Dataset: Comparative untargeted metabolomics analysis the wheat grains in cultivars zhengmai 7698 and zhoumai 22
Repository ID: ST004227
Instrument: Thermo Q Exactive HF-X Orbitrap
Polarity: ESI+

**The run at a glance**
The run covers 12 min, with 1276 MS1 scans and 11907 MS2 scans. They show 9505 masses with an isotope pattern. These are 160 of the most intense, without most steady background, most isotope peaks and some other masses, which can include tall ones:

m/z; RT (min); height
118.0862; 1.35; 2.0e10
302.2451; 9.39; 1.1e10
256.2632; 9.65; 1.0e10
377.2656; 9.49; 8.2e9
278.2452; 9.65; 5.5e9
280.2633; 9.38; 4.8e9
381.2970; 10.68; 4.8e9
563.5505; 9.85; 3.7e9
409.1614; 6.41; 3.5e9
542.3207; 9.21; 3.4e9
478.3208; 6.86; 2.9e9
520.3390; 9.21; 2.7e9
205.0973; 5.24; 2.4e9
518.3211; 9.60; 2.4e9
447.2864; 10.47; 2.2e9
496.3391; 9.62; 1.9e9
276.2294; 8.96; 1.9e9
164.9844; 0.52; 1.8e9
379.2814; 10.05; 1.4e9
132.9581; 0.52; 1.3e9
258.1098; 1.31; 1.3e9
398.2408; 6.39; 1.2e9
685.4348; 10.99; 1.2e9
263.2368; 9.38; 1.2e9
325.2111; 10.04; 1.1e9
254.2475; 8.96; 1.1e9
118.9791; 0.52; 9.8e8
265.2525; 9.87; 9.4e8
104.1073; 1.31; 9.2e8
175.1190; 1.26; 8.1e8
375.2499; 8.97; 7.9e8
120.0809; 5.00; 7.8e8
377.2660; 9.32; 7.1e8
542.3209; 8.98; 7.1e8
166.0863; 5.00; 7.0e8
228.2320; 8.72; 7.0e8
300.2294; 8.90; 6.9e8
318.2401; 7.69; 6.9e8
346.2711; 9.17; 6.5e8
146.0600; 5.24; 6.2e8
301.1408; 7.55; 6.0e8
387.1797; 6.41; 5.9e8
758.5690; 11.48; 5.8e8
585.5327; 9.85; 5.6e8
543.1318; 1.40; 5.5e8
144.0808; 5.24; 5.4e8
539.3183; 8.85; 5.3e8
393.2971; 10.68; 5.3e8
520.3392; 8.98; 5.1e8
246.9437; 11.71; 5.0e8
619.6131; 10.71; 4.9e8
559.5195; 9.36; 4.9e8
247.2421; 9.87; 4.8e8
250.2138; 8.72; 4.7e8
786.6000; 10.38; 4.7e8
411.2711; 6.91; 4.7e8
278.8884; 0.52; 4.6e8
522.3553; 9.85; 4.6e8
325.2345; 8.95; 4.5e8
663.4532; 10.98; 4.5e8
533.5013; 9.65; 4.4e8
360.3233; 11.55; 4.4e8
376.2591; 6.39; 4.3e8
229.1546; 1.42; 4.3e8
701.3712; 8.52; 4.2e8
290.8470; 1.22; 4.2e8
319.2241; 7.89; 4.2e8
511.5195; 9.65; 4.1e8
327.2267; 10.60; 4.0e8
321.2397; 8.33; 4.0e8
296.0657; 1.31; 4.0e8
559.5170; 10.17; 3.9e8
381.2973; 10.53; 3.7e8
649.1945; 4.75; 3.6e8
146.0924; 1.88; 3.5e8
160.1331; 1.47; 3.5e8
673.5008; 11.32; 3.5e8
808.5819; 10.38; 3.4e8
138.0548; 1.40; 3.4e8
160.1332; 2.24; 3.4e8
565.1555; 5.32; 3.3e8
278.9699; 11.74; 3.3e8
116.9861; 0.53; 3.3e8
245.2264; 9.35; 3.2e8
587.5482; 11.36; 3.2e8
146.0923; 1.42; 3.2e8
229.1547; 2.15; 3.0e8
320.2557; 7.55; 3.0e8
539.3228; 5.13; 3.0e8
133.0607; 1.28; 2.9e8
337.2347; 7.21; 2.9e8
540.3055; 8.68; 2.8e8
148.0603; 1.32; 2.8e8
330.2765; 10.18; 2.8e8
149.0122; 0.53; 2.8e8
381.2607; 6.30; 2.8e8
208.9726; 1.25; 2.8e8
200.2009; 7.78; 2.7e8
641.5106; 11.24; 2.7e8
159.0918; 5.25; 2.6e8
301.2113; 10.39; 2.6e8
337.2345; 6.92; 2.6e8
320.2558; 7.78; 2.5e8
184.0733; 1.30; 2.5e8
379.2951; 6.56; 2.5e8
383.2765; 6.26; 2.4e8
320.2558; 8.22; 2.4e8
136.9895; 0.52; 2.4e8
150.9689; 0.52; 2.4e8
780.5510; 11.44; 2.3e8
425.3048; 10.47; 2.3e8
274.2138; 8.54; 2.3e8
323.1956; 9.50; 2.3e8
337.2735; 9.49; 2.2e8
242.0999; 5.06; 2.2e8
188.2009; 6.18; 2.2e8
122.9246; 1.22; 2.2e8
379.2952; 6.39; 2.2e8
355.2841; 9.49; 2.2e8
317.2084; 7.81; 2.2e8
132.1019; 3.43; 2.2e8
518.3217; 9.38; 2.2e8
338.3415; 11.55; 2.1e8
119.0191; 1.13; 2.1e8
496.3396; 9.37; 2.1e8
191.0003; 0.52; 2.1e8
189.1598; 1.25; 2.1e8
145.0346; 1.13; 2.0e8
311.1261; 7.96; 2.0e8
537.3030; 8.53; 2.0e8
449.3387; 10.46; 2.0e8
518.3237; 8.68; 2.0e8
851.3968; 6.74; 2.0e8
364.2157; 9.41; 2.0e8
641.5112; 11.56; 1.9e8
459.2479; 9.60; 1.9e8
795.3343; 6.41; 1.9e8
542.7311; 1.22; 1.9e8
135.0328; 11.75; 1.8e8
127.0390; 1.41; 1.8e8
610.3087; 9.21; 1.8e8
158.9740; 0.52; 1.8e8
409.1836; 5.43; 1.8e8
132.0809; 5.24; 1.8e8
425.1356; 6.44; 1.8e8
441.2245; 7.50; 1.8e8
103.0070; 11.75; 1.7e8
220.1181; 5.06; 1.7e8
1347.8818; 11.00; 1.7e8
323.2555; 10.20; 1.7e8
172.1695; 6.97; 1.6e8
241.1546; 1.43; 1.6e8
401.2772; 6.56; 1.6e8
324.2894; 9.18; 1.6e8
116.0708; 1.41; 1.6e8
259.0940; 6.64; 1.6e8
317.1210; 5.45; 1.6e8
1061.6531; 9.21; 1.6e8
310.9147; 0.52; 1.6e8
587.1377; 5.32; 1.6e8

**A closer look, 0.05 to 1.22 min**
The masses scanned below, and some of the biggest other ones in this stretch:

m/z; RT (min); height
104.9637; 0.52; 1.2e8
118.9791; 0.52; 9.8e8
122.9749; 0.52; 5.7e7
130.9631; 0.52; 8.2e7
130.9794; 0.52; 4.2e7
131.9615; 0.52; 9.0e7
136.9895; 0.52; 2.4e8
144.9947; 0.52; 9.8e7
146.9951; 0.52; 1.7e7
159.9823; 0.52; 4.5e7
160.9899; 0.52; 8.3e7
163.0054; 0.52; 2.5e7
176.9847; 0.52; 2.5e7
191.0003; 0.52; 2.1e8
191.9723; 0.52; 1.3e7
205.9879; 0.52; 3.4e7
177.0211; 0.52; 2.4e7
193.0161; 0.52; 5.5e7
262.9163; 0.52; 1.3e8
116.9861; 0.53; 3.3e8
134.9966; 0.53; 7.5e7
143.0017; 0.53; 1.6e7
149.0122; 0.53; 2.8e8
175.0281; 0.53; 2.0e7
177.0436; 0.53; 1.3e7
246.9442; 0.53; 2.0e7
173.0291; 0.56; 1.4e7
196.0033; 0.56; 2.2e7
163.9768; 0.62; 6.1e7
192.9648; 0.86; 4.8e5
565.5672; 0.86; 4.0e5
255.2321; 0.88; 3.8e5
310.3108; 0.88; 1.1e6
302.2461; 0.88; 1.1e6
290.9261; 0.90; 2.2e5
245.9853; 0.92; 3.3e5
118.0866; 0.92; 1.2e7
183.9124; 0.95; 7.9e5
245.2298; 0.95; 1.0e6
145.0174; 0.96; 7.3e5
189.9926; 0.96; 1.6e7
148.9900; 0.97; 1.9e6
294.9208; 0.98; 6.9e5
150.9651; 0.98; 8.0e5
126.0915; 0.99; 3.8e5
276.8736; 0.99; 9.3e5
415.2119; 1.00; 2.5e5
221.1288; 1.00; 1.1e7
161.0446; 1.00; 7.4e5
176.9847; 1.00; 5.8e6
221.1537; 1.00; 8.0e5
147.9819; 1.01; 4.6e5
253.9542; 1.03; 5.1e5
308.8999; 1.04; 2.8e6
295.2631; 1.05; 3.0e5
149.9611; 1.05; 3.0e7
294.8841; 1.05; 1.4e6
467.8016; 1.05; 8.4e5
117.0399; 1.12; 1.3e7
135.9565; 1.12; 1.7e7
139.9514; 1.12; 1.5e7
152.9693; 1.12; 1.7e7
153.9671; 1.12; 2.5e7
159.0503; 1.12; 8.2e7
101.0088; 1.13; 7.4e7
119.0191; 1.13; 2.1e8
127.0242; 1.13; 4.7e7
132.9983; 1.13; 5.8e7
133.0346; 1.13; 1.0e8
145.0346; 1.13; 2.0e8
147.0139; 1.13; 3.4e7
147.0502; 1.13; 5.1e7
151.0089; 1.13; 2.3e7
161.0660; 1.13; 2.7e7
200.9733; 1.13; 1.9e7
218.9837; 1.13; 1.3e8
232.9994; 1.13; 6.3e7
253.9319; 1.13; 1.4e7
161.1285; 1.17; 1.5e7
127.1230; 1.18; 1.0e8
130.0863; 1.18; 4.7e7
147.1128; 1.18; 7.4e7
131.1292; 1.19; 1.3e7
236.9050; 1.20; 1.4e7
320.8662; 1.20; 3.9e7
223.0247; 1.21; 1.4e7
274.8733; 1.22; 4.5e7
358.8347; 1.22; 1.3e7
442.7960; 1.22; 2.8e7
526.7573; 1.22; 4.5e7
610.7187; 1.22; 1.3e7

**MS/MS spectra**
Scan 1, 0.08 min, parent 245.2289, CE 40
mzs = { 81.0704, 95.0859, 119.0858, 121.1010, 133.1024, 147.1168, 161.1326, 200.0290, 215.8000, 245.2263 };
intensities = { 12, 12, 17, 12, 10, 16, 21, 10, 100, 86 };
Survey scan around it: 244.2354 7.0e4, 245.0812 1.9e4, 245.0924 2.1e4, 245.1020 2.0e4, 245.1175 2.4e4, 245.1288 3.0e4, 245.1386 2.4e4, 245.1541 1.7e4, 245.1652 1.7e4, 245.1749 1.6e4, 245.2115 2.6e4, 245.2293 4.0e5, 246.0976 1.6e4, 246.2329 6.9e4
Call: No confident formula. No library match.

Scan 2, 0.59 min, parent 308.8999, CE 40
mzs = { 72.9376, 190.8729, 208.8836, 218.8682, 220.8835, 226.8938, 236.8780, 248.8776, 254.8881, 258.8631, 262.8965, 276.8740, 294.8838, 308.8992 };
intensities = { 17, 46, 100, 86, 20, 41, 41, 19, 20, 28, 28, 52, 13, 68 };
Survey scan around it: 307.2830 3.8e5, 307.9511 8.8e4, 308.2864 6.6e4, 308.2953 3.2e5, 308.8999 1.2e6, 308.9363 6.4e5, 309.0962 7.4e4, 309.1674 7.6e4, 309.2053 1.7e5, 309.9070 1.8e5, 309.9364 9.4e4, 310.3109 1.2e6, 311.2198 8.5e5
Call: Likely inorganic or metal-containing ion. The spectrum may be mixed.

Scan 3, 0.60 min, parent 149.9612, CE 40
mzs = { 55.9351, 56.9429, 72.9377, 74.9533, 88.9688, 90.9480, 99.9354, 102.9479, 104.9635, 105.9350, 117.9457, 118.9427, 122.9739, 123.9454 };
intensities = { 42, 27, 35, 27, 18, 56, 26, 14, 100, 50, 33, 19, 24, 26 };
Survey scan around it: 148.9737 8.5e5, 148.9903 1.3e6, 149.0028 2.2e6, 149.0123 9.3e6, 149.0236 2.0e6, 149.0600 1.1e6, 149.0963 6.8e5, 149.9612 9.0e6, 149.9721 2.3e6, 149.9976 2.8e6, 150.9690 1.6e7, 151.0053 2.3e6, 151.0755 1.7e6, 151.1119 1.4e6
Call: Likely inorganic or metal-containing ion.

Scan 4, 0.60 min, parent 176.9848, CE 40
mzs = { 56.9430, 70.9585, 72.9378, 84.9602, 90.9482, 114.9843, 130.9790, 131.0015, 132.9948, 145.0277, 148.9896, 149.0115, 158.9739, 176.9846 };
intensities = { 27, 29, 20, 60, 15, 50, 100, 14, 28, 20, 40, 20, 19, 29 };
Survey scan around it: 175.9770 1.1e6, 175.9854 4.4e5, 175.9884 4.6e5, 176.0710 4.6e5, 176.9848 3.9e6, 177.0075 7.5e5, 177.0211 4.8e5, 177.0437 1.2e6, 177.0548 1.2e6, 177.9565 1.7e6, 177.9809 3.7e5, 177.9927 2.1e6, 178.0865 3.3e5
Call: Likely inorganic or metal-containing ion. The spectrum may be mixed.

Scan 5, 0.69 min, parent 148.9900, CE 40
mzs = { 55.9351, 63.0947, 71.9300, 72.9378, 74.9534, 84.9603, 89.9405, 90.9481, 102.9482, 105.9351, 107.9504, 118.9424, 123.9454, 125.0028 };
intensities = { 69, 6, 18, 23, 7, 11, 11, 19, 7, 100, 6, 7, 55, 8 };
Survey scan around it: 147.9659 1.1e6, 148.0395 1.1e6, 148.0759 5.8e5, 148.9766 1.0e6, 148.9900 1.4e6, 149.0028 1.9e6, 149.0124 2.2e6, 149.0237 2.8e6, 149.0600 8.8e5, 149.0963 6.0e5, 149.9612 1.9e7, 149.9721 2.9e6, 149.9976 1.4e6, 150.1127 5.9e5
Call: Likely inorganic or metal-containing ion. The spectrum may be mixed.

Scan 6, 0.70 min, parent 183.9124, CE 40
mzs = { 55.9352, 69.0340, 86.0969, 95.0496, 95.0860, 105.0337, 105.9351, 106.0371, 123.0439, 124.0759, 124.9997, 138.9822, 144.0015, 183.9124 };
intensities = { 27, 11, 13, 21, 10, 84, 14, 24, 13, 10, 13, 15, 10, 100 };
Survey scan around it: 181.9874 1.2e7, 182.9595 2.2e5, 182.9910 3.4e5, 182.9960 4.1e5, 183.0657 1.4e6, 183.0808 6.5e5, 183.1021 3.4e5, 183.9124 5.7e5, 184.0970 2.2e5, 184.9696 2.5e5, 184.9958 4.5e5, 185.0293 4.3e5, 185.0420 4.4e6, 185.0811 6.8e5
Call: No confident formula. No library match. The spectrum may be mixed.

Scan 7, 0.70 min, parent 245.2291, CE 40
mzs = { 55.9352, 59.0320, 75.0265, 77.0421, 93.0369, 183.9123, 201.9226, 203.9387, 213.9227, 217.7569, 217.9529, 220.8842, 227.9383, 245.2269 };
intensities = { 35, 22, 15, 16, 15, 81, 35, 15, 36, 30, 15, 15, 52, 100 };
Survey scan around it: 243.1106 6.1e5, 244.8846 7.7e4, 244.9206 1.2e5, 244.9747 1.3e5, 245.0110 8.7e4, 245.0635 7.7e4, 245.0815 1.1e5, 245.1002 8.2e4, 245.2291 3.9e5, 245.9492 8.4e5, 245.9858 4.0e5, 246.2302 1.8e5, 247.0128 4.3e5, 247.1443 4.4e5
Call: No confident formula. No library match. The spectrum may be mixed.

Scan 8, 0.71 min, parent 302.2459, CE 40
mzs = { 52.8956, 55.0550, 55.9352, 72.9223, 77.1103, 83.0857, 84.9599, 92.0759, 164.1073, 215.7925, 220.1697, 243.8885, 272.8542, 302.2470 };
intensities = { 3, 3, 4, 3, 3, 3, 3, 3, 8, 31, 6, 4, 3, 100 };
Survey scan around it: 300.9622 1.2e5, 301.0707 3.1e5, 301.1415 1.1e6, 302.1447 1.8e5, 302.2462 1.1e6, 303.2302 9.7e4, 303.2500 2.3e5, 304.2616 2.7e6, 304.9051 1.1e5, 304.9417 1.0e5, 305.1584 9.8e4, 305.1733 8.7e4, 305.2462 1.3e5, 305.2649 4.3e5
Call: Small ions: 83.0857 C6H11+, 55.0550 C4H7+. No confident formula. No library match.

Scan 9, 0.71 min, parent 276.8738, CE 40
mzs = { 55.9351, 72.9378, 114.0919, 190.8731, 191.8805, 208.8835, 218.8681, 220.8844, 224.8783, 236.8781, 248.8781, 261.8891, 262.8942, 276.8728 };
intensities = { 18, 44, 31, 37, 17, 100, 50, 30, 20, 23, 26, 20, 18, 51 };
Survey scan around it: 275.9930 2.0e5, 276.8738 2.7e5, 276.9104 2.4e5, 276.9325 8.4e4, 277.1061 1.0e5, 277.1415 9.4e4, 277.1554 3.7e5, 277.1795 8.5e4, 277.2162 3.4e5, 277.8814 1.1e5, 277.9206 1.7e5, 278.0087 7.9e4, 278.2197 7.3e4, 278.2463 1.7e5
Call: Likely inorganic or metal-containing ion. The spectrum may be mixed.

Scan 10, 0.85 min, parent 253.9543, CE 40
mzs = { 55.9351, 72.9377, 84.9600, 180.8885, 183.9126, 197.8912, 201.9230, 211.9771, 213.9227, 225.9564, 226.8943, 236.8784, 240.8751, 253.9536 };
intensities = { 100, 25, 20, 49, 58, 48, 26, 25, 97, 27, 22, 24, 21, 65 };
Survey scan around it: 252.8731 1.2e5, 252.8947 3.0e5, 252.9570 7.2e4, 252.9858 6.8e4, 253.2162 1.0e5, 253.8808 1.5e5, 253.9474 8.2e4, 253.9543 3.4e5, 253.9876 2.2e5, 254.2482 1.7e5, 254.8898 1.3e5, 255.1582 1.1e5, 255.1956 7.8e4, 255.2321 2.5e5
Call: Likely inorganic or metal-containing ion. The spectrum may be mixed.

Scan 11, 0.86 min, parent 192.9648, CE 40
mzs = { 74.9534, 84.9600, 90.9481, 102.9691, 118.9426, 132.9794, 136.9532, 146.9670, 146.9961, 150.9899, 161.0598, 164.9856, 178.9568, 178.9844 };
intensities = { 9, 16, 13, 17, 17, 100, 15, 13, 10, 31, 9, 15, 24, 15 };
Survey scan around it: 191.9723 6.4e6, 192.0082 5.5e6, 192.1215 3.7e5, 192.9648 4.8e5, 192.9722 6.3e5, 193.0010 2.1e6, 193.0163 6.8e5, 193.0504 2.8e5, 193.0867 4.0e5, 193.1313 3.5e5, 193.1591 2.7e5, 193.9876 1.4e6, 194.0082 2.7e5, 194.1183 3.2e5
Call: Likely inorganic or metal-containing ion. The spectrum may be mixed.

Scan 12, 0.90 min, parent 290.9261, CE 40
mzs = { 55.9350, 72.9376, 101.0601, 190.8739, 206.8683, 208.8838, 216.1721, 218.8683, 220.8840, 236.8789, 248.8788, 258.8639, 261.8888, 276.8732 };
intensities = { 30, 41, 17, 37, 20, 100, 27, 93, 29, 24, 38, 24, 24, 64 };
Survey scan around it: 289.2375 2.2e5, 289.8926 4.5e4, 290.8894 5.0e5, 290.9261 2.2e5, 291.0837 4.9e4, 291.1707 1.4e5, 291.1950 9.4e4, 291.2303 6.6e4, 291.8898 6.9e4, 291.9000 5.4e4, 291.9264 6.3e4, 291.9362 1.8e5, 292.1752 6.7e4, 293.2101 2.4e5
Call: Likely inorganic or metal-containing ion. The spectrum may be mixed.

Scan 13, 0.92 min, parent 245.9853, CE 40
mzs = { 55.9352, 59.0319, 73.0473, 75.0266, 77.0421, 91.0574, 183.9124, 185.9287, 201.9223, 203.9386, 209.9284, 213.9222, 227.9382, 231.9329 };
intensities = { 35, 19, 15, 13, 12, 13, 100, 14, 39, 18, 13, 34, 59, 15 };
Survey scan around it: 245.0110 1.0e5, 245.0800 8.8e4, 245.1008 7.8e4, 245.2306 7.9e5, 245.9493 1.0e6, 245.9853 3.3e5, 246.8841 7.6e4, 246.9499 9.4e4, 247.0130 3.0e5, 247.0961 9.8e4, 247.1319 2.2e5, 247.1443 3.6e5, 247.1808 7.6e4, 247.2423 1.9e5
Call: Likely inorganic or metal-containing ion. The spectrum may be mixed.

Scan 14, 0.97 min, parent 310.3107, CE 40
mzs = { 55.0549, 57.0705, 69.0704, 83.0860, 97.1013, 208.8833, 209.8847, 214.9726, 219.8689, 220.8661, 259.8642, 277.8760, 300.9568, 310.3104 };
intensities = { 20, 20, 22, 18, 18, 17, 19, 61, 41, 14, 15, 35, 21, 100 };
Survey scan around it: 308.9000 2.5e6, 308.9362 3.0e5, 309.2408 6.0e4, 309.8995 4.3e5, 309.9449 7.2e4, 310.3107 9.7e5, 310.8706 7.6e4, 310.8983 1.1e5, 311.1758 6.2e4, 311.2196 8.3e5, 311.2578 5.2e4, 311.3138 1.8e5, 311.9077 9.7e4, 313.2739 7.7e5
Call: Ion formula probably C20H40NO+. May be an in-source fragment.

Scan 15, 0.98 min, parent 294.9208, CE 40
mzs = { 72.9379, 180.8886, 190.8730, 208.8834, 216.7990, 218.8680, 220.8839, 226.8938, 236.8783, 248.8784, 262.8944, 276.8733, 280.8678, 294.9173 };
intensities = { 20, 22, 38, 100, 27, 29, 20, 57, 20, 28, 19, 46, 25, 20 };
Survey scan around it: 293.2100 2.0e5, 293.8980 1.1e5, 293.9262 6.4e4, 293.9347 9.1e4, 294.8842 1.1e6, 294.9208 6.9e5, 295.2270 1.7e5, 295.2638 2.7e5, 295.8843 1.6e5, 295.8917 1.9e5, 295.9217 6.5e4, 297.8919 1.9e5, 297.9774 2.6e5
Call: Likely inorganic or metal-containing ion. The spectrum may be mixed.

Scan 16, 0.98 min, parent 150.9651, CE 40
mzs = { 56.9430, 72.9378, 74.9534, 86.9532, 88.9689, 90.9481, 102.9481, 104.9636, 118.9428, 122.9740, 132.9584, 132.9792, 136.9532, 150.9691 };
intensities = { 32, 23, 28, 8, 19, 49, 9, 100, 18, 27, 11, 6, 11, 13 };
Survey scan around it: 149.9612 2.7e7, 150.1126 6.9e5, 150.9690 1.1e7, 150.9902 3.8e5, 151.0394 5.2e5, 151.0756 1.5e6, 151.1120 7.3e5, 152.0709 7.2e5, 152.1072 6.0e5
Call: Likely inorganic or metal-containing ion. The spectrum may be mixed.

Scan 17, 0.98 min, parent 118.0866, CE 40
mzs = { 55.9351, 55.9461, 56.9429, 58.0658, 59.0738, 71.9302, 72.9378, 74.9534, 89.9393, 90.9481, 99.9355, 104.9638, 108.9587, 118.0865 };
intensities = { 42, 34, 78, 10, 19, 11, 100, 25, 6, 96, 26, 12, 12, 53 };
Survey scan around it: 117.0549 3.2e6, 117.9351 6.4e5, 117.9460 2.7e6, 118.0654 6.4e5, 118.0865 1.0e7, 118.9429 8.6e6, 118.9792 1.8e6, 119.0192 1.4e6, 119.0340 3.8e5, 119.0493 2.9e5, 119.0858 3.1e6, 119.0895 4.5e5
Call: Likely inorganic or metal-containing ion.

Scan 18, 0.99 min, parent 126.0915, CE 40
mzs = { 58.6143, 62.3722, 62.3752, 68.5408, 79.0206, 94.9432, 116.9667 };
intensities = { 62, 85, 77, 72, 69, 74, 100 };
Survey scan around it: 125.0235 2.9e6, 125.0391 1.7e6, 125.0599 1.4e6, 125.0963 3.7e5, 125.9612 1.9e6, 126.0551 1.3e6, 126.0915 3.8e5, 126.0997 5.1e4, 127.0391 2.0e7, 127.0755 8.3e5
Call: Ion formula probably C7H12NO+. Some main peaks are unassigned, so the spectrum may be mixed. The spectrum may be mixed.

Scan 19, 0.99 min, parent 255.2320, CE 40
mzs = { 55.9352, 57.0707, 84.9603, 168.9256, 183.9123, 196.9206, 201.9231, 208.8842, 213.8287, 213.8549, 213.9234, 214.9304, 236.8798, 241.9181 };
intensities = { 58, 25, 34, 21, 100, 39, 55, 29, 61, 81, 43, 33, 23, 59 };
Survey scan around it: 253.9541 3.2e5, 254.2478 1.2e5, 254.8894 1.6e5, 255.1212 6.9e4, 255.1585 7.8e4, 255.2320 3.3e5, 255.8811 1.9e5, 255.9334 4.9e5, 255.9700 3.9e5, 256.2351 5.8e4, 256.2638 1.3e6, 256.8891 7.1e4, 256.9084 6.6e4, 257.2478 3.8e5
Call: Ion formula probably C16H31O2+. The call may need more than this one scan. Some main peaks are unassigned, so the spectrum may be mixed. The spectrum may be mixed.

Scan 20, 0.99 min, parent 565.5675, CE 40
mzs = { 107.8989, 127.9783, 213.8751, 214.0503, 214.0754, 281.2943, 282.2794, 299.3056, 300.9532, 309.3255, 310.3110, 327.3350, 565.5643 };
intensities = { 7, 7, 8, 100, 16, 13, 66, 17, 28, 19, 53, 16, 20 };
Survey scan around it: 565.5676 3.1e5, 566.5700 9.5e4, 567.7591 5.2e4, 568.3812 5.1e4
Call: Ion formula probably C36H73N2O2+.

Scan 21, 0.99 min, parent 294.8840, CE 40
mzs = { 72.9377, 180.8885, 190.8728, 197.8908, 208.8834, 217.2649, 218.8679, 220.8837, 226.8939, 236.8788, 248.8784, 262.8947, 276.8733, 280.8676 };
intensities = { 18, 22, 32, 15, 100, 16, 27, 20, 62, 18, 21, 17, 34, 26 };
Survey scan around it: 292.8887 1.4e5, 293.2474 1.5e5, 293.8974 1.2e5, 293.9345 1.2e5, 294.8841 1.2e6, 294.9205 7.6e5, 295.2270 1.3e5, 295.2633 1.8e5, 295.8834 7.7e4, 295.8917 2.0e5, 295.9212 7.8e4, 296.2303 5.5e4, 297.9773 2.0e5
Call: Likely inorganic or metal-containing ion.

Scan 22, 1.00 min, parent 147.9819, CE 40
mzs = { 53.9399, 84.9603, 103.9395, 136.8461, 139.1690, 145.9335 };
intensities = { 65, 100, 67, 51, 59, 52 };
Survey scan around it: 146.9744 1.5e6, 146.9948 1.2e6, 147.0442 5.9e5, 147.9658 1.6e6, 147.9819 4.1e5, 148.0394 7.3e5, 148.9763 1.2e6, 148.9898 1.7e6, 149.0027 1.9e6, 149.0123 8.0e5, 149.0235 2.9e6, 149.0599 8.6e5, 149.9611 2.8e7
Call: Likely inorganic or metal-containing ion. The spectrum may be mixed.

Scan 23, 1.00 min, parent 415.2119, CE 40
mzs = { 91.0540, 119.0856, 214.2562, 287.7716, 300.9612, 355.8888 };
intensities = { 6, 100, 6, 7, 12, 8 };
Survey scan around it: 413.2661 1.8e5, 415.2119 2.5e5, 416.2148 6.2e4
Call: Tentatively Schizandrin, COc1cc2c(c(OC)c1OC)-c1c(cc(OC)c(OC)c1OC)CC(C)(O)C(C)C2 (C24H32O7, [M+H-H2O]+).
Fragment ions: 119.0856 C9H11+ | 91.0540 C7H7+
Candidates, with the chance of each: Schizandrin, COc1cc2c(c(OC)c1OC)-c1c(cc(OC)c(OC)c1OC)CC(C)(O)C(C)C2 as [M+H-H2O]+ 52% | CCc1ccc(C2OC3COC(c4ccc(CC)cc4)OC3C(C(O)CO)O2)cc1 as [M+H]+ 4% | Dimethyldibenzylidene sorbitol, Cc1ccc(C2OC3COC(c4ccc(C)c(C)c4)OC3C(C(O)CO)O2)cc1C as [M+H]+ 3% | something else 41%

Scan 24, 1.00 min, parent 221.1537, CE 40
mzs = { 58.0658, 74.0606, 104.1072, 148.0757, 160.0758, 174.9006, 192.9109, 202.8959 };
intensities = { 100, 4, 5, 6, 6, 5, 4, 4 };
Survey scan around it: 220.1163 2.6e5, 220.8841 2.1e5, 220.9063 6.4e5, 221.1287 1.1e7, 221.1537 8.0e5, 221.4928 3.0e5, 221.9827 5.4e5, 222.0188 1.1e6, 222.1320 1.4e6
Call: Ion formula probably C14H21O2+. The call may need more than this one scan. The spectrum may be mixed.

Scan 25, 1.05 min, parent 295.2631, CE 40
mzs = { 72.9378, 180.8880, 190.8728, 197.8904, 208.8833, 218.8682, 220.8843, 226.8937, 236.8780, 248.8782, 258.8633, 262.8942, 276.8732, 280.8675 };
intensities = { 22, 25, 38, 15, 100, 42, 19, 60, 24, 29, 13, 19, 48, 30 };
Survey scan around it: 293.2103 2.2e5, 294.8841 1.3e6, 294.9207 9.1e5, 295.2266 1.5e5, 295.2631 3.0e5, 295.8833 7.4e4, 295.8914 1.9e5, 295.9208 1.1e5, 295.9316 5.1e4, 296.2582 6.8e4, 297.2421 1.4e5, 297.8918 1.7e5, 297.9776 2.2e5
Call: Likely inorganic or metal-containing ion. The spectrum may be mixed.

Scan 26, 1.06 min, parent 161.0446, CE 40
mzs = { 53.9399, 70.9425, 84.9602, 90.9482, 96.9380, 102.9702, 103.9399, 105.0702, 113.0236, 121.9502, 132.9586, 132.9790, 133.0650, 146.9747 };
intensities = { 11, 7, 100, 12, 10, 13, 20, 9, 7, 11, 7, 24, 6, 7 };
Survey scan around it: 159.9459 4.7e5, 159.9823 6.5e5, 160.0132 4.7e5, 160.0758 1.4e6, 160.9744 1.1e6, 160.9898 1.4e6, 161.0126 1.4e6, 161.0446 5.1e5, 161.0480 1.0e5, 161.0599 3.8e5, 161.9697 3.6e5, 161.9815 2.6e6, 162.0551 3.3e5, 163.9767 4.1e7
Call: Ion formula probably C6H9O5+. The call may need more than this one scan. Some main peaks are unassigned, so the spectrum may be mixed. The spectrum may be mixed.

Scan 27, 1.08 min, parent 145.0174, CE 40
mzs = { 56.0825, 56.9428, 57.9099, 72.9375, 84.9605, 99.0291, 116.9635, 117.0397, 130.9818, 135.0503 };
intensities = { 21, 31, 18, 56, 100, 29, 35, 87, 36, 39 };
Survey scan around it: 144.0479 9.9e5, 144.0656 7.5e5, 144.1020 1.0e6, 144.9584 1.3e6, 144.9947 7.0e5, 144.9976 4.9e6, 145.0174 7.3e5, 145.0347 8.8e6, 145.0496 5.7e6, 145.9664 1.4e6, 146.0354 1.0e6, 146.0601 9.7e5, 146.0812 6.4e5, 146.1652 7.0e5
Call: Likely inorganic or metal-containing ion. The spectrum may be mixed.

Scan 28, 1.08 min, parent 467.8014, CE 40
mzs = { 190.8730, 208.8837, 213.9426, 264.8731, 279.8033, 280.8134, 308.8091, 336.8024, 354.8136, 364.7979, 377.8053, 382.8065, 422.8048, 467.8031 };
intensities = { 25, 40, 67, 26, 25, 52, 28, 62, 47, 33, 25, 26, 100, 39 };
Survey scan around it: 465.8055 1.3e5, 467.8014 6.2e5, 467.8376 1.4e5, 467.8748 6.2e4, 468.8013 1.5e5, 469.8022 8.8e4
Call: Likely inorganic or metal-containing ion.

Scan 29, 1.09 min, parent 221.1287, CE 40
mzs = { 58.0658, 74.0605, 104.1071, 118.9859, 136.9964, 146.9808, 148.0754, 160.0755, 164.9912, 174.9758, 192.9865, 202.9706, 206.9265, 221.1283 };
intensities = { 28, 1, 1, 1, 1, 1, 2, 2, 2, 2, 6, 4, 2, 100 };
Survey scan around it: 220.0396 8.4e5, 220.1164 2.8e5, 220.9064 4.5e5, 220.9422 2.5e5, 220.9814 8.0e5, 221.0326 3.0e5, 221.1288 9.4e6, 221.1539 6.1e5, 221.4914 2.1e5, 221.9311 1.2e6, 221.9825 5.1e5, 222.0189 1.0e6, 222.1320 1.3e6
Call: Likely formula C12H16N2O2 ([M+H]+, ion C12H17N2O2+). A better scan would help confirm this.
Fragment ions: 221.1283 C12H17N2O2+ (precursor) | 160.0755 C10H10NO+ loss of C2H7NO | 148.0754 C9H10NO+ loss of C3H7NO | 74.0605 C3H8NO+ loss of C9H9NO | 58.0658 C3H8N+ loss of C9H9NO2
Candidates for C12H16N2O2 [M+H]+, with the chance of each: O=c1cccc2n1CC1CC2CN(CO)C1 37% | C[N+]1([O-])CC2CC(C1)c1cccc(=O)n1C2 3% | something else 60%

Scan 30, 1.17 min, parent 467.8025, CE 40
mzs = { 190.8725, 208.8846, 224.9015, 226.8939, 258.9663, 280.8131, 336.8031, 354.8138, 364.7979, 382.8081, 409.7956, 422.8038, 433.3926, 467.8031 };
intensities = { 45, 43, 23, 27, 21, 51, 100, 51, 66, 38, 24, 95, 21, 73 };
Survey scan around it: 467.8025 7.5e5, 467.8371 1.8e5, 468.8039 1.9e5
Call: Likely inorganic or metal-containing ion.

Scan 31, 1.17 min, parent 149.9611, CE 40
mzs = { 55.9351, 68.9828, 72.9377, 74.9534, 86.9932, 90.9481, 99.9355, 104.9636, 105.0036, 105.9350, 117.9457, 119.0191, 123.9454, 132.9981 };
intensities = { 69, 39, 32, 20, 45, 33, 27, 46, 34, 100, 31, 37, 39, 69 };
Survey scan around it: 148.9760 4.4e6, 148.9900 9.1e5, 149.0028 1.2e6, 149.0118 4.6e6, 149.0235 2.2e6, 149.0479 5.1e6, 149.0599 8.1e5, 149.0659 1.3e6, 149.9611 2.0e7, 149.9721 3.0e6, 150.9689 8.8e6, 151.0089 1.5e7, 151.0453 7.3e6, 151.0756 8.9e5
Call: Likely inorganic or metal-containing ion.

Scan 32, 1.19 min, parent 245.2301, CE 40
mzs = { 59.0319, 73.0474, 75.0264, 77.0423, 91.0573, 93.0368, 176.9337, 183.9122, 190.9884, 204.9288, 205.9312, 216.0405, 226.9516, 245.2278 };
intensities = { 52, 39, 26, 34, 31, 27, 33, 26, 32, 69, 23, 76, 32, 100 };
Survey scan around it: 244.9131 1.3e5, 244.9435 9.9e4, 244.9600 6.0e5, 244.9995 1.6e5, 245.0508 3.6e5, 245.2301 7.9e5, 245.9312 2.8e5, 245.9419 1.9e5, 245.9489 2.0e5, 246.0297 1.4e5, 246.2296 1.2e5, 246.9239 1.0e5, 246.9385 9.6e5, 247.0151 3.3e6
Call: No confident formula. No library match. The spectrum may be mixed.

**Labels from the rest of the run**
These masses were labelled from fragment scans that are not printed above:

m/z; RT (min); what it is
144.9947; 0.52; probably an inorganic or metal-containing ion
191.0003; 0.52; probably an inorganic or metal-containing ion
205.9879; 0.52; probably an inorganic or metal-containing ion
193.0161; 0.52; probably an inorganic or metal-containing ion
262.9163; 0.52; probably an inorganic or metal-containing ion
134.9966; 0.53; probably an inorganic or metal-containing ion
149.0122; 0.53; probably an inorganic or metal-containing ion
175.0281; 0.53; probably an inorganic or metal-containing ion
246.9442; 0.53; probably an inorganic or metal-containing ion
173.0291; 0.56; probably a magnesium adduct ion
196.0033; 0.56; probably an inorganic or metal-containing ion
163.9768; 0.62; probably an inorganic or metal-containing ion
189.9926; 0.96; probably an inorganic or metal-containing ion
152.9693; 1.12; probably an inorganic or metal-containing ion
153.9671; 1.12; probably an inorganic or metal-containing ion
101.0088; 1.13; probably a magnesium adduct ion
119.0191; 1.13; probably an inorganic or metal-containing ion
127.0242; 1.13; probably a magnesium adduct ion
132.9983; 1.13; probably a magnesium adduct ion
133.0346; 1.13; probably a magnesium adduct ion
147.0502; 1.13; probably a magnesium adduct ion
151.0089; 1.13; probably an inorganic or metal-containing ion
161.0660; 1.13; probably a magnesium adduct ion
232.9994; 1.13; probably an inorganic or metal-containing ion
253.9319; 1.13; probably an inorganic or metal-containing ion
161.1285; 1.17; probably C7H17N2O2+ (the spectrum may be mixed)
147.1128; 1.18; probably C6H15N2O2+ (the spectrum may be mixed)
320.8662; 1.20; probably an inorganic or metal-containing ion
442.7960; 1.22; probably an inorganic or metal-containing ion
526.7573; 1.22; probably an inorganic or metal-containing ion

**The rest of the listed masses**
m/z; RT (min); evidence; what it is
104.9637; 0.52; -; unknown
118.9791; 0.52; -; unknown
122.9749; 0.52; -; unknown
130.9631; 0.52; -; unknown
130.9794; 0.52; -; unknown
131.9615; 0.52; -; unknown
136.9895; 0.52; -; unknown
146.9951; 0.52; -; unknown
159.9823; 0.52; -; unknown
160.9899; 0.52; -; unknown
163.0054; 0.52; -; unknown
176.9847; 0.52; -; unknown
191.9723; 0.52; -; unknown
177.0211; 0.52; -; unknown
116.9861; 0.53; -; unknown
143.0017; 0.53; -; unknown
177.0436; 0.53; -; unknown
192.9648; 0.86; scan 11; probably an inorganic or metal-containing ion
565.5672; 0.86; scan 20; tentatively C36H73N2O2+
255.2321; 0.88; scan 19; tentatively C16H31O2+ (the spectrum may be mixed)
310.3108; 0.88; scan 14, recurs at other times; tentatively C20H40NO+ (perhaps background, or a peak's tail)
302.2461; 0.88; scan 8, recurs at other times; unknown (perhaps background, or a peak's tail)
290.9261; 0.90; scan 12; probably an inorganic or metal-containing ion
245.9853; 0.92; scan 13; probably an inorganic or metal-containing ion
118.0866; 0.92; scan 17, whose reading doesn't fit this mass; unknown
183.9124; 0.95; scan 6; unknown
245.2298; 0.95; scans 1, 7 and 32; unknown
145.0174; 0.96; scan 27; probably an inorganic or metal-containing ion
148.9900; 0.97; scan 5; probably an inorganic or metal-containing ion
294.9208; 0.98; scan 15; probably an inorganic or metal-containing ion
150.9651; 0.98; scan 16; probably an inorganic or metal-containing ion
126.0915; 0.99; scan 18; tentatively C7H12NO+ (the spectrum may be mixed)
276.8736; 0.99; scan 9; probably an inorganic or metal-containing ion
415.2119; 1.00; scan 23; tentatively Schizandrin, C24H32O7 [M+H-H2O]+
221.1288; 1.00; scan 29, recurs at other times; probably C12H16N2O2 [M+H]+ (perhaps background, or a peak's tail)
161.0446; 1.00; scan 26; tentatively C6H9O5+ (the spectrum may be mixed)
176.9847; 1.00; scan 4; probably an inorganic or metal-containing ion
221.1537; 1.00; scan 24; tentatively C14H21O2+ (the spectrum may be mixed)
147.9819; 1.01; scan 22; probably an inorganic or metal-containing ion
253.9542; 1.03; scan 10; probably an inorganic or metal-containing ion
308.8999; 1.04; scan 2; probably an inorganic or metal-containing ion
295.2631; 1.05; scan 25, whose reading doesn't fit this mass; unknown
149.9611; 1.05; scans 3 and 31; probably an inorganic or metal-containing ion
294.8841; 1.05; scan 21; probably an inorganic or metal-containing ion
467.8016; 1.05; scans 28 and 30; probably an inorganic or metal-containing ion
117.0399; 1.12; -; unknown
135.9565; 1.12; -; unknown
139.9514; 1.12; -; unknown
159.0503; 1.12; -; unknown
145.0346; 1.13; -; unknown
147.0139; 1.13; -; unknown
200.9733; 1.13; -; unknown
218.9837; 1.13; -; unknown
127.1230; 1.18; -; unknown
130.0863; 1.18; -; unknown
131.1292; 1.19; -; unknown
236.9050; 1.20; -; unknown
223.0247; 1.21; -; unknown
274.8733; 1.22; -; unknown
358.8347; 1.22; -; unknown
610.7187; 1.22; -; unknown